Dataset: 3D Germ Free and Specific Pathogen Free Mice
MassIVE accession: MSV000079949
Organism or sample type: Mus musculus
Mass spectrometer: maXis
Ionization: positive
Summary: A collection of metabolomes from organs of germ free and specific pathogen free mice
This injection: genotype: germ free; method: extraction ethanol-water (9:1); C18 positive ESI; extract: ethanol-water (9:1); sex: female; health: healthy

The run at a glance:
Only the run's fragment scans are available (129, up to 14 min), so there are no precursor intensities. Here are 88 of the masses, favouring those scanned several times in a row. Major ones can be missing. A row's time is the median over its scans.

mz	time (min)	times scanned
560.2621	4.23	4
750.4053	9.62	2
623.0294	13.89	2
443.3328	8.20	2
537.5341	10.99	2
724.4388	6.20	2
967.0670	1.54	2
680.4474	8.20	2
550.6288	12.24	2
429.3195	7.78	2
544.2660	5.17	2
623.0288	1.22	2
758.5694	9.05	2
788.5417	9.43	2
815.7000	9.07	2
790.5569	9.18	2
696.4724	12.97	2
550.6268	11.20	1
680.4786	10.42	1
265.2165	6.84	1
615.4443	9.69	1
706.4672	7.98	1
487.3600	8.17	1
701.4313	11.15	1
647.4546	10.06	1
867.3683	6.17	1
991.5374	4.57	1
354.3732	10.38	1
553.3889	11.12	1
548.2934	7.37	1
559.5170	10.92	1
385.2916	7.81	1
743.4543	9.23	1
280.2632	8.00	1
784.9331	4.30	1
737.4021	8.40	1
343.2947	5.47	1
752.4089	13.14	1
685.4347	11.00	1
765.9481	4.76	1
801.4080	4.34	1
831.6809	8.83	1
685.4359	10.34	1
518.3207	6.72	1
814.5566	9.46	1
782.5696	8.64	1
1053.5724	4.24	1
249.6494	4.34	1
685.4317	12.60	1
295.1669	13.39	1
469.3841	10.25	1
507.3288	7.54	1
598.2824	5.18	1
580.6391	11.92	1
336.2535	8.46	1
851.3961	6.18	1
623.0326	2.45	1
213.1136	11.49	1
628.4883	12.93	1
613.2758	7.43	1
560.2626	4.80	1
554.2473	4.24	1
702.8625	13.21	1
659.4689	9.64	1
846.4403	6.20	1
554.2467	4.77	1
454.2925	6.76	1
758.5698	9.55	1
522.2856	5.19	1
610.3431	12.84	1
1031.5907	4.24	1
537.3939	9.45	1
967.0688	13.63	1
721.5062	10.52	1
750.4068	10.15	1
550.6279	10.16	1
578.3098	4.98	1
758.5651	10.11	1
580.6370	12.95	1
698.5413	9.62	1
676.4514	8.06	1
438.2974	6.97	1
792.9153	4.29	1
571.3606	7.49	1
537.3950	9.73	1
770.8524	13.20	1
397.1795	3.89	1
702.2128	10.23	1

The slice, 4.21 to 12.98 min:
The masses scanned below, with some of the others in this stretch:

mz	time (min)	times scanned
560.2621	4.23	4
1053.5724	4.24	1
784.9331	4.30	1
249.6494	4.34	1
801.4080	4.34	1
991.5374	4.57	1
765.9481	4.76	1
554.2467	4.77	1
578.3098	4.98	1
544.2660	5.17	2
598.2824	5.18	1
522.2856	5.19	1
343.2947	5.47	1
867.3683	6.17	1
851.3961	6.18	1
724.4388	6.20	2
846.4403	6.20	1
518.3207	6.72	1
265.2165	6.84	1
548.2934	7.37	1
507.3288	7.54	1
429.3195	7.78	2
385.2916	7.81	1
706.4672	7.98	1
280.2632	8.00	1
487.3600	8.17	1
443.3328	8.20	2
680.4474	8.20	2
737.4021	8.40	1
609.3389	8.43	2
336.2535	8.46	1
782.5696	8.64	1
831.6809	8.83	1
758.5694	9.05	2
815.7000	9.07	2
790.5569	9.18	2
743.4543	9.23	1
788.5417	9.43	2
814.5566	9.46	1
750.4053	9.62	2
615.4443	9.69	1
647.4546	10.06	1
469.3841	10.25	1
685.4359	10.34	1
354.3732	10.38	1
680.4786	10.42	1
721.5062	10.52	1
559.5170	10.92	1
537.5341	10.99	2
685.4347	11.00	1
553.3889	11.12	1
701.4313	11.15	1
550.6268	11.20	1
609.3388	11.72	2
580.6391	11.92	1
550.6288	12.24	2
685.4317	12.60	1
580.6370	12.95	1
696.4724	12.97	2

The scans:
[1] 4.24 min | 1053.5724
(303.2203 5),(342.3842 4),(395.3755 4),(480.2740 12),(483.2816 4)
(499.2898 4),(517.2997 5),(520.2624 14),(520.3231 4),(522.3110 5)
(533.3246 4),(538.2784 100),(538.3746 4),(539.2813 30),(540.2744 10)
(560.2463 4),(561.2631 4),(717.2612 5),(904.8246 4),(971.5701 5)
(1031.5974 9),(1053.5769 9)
The ion is C52H90N2NaO14S2+. Some main peaks are unassigned, so the spectrum may be mixed.

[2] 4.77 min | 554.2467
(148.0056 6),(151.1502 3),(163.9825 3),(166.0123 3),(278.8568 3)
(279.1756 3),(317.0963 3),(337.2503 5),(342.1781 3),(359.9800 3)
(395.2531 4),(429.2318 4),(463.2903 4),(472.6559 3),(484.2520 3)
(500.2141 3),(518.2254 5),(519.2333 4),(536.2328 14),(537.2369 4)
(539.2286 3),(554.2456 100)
Neutral losses: 2 H2O to 518.2254, 3 H2O to 500.2141.

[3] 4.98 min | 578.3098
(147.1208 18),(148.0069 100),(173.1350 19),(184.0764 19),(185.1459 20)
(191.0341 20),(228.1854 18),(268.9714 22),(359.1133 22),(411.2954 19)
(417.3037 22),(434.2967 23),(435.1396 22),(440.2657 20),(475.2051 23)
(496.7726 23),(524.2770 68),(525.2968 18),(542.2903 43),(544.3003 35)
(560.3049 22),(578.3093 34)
Neutral losses: 2 H2O to 542.2903, 3 H2O to 524.2770.

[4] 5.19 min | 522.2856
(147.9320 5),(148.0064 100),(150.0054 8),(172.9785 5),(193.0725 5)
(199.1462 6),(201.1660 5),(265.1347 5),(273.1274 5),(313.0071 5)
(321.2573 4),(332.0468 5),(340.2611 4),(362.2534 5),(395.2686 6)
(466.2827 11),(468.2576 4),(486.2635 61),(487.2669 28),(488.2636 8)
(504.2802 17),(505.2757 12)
[M+Na]+ of C26H45NO6S; a weak lead is Taurodeoxycholic acid, CC(CCC(=O)NCCS(=O)(=O)O)C1CCC2C3CCC4CC(O)CCC4(C)C3CC(O)C12C or something close to it. Class: Steroids and steroid derivatives.
Candidates for C26H45NO6S [M+Na]+, with the chance of each:
  Taurodeoxycholic acid, CC(CCC(=O)NCCS(=O)(=O)O)C1CCC2C3CCC4CC(O)CCC4(C)C3CC(O)C12C, p=26%
  Taurochenodeoxycholic acid, CC(CCC(=O)NCCS(=O)(=O)O)C1CCC2C3C(O)CC4CC(O)CCC4(C)C3CCC12C, p=7%
  something else, p=67%
Assigned peaks:
  148.0064 C4H6NO3S+
  201.1660 C12H25S+
  340.2611 C21H35NNaO+ (C5H10O5S lost)

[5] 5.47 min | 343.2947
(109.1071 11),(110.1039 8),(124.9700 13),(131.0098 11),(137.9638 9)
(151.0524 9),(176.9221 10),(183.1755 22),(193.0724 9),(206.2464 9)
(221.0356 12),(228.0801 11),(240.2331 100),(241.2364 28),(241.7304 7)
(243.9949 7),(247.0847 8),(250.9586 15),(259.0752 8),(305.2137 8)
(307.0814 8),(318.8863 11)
Ion formula probably C19H39N2O3+. Class: Carboxylic acids and derivatives.
Assigned peaks:
  183.1755 C12H23O+ (C7H16N2O2 lost)
  240.2331 C15H30NO+ (C4H9NO2 lost)

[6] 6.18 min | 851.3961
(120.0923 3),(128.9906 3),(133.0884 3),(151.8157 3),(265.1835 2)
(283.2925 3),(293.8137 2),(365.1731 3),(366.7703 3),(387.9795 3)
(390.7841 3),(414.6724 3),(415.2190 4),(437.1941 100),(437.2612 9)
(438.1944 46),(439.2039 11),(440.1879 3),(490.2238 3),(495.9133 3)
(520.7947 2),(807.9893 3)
Ion formula probably C48H60NaO12+. This scan alone may not settle the call.
Assigned peaks:
  415.2190 C17H35O11+
  438.1944 C31H27NaO+•

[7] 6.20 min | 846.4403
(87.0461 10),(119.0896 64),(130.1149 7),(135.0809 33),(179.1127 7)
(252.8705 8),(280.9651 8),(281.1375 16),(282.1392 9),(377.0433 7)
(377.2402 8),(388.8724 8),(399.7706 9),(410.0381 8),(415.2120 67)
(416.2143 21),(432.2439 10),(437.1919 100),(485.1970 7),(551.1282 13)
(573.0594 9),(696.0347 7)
Ion formula probably C48H64NO12+. This ion alone may not settle the call.
Assigned peaks:
  135.0809 C9H11O+
  281.1375 C15H21O5+
  415.2120 C24H31O6+
  432.2439 C17H38NO11+
  437.1919 C33H25O+
  485.1970 C30H29O6+

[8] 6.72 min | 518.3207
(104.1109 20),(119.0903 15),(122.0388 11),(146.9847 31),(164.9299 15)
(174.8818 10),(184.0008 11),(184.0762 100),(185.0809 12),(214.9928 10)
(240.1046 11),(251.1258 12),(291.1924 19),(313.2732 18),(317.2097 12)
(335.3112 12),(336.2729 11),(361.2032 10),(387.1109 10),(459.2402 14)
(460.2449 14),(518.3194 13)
Ion formula probably C24H50NNaO7P+. Class: Glycerophospholipids.
Assigned peaks:
  146.9847 C4H4O4P+
  184.0762 C12H10NO+
  313.2732 C19H37O3+
  460.2449 C20H40NNaO7P+ (C4H10 lost)
  518.3194 C24H50NNaO7P+ precursor

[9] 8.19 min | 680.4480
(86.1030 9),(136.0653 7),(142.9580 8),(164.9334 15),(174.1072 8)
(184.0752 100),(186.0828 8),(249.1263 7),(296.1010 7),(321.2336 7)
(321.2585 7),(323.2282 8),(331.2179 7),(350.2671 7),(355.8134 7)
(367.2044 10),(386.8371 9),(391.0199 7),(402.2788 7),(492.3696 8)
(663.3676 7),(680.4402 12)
Ion formula probably C34H67NO10P+. Class: Glycerophospholipids.
Assigned peaks:
  184.0752 C12H10NO+
  321.2585 C24H33+
  350.2671 C21H36NO3+
  402.2788 C21H41NO4P+

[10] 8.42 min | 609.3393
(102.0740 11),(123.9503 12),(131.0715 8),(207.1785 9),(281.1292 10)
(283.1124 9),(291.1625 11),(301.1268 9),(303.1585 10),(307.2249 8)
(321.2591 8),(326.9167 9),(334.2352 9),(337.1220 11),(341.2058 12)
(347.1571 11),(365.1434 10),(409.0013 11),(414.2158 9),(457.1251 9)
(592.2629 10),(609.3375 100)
Ion formula probably C34H50NaO8+. This ion alone may not settle the call.

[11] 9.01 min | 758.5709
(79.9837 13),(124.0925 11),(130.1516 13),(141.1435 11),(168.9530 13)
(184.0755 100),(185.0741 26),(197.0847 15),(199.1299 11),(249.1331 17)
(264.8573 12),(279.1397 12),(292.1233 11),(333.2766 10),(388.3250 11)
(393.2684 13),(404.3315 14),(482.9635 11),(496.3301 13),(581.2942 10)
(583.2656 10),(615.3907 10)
Ion C42H81NO8P+, likely [M+H]+ of C42H80NO8P; structure open. Class: Glycerophospholipids.
Assigned peaks:
  168.9530 C2H2O7P+
  184.0755 C12H10NO+
  197.0847 C13H11NO+•
  404.3315 C29H42N+
  496.3301 C28H49O5P+•

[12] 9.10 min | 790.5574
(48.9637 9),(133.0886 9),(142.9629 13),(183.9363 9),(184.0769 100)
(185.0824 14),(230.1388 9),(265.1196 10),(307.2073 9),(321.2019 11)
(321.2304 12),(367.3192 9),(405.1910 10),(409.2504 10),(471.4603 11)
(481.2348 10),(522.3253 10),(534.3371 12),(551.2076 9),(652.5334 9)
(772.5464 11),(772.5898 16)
The ion is C42H81NO10P+.

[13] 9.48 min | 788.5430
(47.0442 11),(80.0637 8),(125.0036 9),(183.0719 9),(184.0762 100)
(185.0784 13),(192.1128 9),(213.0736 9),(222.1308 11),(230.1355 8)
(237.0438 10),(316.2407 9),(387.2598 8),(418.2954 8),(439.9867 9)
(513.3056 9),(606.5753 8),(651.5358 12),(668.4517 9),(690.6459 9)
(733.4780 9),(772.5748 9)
Ion formula probably C42H79NO10P+. Class: Glycerophospholipids.
Assigned peaks:
  184.0762 C12H10NO+
  418.2954 C25H40NO4+
  668.4517 C33H67NO10P+ (C9H12 lost)

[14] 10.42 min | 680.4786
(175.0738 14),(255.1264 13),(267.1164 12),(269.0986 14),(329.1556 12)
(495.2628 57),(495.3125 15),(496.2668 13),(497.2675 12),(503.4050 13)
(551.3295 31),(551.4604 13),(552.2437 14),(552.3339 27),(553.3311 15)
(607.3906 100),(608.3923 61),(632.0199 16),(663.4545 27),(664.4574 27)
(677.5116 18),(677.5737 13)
Ion formula probably C42H67NO4P+. This scan alone may not settle the call.

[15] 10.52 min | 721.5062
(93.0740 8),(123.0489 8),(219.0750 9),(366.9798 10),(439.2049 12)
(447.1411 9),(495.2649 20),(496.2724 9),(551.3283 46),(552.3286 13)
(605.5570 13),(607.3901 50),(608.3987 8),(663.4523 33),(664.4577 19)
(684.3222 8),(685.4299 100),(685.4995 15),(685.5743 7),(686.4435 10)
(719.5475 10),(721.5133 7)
Ion formula probably C44H70N2O4P+. This ion alone may not settle the call.
Assigned peaks:
  439.2049 C26H32O4P+
  495.2649 C30H40O4P+
  551.3283 C34H48O4P+ (C10H22N2 lost)
  607.3901 C38H56O4P+ (C6H14N2 lost)
  663.4523 C42H64O4P+ (C2H6N2 lost)
  664.4577 C42H65O4P+•
  721.5133 C44H70N2O4P+ precursor

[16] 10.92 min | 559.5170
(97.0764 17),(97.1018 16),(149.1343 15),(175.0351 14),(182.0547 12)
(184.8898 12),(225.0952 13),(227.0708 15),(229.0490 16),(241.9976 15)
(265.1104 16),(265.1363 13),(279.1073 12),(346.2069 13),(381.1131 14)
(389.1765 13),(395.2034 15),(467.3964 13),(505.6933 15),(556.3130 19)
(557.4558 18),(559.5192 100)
Ion formula probably C34H68N2NaO2+. This ion alone may not settle the call. Some main peaks are unassigned, so the spectrum may be mixed.

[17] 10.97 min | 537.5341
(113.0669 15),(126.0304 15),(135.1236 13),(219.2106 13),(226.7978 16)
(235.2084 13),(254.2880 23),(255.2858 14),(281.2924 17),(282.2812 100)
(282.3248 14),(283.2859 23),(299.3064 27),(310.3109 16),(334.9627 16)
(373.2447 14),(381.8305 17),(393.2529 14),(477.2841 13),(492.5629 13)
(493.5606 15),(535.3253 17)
Ion formula probably C34H69N2O2+. Some main peaks are unassigned, so the spectrum may be mixed.

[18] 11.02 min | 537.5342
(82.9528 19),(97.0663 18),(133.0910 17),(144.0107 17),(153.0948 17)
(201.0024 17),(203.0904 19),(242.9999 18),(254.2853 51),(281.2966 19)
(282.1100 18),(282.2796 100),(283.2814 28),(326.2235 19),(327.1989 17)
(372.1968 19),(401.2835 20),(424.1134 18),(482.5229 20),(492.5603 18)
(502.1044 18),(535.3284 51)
Ion formula probably C34H69N2O2+. Some main peaks are unassigned, so the spectrum may be mixed.

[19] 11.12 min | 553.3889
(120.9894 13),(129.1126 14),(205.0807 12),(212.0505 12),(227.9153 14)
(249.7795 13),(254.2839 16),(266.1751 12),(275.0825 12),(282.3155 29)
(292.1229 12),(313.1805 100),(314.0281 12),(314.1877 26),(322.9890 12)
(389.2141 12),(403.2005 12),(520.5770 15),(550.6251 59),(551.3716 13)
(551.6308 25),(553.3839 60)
Ion formula probably C33H54NaO5+. This scan alone may not settle the call. Some main peaks are unassigned, so the spectrum may be mixed.

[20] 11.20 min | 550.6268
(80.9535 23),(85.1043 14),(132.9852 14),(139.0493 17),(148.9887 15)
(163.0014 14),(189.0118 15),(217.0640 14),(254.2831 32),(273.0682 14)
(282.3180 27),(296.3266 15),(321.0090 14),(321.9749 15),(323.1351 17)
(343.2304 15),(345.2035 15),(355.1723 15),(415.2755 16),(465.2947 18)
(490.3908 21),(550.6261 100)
Ion formula probably C38H80N+. Some main peaks are unassigned, so the spectrum may be mixed.

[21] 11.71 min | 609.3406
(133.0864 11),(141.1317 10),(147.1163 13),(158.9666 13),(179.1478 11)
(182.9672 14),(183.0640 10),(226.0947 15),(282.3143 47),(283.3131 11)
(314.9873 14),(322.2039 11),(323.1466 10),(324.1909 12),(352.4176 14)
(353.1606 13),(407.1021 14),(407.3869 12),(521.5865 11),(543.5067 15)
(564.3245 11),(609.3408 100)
Fragments with one fitting formula: 147.1163 C11H15+, 133.0864 C6H13O3+. Commonly read as 133.0864 (polyethylene glycol unit), though other structures fit.

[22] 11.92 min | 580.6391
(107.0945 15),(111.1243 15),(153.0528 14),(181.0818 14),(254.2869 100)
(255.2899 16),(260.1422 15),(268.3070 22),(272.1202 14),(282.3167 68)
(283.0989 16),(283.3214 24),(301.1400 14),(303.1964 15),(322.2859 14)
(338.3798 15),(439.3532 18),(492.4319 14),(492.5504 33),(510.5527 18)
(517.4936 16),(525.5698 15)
Ion formula probably C39H82NO+. Some main peaks are unassigned, so the spectrum may be mixed.

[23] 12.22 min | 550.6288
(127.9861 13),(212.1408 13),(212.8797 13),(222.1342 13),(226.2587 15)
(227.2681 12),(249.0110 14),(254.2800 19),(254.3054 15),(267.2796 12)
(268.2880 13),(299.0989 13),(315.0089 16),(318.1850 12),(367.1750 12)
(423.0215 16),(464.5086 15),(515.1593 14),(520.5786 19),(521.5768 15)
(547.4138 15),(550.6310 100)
Ion formula probably C38H80N+. This scan alone may not settle the call. Some main peaks are unassigned, so the spectrum may be mixed.

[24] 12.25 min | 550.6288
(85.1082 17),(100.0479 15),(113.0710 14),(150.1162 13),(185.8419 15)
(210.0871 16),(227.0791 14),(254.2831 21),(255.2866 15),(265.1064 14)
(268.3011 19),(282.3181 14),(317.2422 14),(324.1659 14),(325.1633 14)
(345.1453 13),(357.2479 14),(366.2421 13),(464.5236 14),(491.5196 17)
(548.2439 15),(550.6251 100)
Ion formula probably C38H80N+. Some main peaks are unassigned, so the spectrum may be mixed.

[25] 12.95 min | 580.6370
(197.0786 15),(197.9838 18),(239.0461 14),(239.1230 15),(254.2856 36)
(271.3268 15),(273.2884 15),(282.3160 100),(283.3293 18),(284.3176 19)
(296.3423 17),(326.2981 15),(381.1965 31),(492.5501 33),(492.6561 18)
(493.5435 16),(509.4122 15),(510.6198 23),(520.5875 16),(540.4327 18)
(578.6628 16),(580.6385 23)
Ion formula probably C39H82NO+. Some main peaks are unassigned, so the spectrum may be mixed.

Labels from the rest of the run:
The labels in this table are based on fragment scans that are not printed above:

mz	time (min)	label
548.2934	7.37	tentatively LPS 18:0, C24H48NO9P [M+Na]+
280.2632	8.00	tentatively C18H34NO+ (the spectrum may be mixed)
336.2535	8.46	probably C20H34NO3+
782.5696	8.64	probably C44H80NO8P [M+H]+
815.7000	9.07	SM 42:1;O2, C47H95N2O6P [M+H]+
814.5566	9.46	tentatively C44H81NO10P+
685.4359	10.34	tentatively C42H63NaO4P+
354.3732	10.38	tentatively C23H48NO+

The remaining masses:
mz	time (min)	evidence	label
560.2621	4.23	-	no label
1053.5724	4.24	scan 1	probably C52H90N2NaO14S2+ (the spectrum may be mixed)
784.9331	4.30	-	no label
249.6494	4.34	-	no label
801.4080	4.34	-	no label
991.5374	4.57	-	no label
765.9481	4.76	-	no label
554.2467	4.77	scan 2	no label
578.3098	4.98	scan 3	no label
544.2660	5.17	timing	probably [M+2Na-H]+ of the molecule that gives 522.2856 (tentatively Taurodeoxycholic acid or an isomer)
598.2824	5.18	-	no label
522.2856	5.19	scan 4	tentatively Taurodeoxycholic acid or an isomer, C26H45NO6S [M+Na]+
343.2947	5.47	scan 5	tentatively C19H39N2O3+
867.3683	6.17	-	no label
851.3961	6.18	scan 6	tentatively C48H60NaO12+
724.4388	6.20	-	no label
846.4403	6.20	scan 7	tentatively C48H64NO12+
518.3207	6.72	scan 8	tentatively C24H50NNaO7P+
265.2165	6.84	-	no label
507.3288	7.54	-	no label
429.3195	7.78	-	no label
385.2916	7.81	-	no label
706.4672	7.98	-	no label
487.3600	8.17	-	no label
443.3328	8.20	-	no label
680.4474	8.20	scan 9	tentatively C34H67NO10P+
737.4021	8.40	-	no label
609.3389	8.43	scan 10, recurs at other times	tentatively C34H50NaO8+ (perhaps background, or a peak's tail)
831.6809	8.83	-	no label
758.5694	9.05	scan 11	probably C42H80NO8P [M+H]+
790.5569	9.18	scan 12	probably C42H81NO10P+
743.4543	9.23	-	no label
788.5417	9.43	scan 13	tentatively C42H79NO10P+
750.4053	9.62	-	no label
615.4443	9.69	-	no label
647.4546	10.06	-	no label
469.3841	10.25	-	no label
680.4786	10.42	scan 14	tentatively C42H67NO4P+
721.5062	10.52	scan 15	tentatively C44H70N2O4P+
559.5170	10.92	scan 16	tentatively C34H68N2NaO2+ (the spectrum may be mixed)
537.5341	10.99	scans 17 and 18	tentatively C34H69N2O2+ (the spectrum may be mixed)
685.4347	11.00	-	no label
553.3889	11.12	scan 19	tentatively C33H54NaO5+ (the spectrum may be mixed)
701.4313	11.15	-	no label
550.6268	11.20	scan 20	tentatively C38H80N+ (the spectrum may be mixed)
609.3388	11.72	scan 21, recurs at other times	no label (perhaps background, or a peak's tail)
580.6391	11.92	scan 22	tentatively C39H82NO+ (the spectrum may be mixed)
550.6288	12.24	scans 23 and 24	tentatively C38H80N+ (the spectrum may be mixed)
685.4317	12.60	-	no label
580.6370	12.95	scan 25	tentatively C39H82NO+ (the spectrum may be mixed)
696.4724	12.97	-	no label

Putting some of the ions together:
- At 5.19 min, 2 masses probably come from one molecule, tentatively Taurodeoxycholic acid or an isomer (C26H45NO6S): 522.2856 [M+Na]+ and 544.2660 [M+2Na-H]+.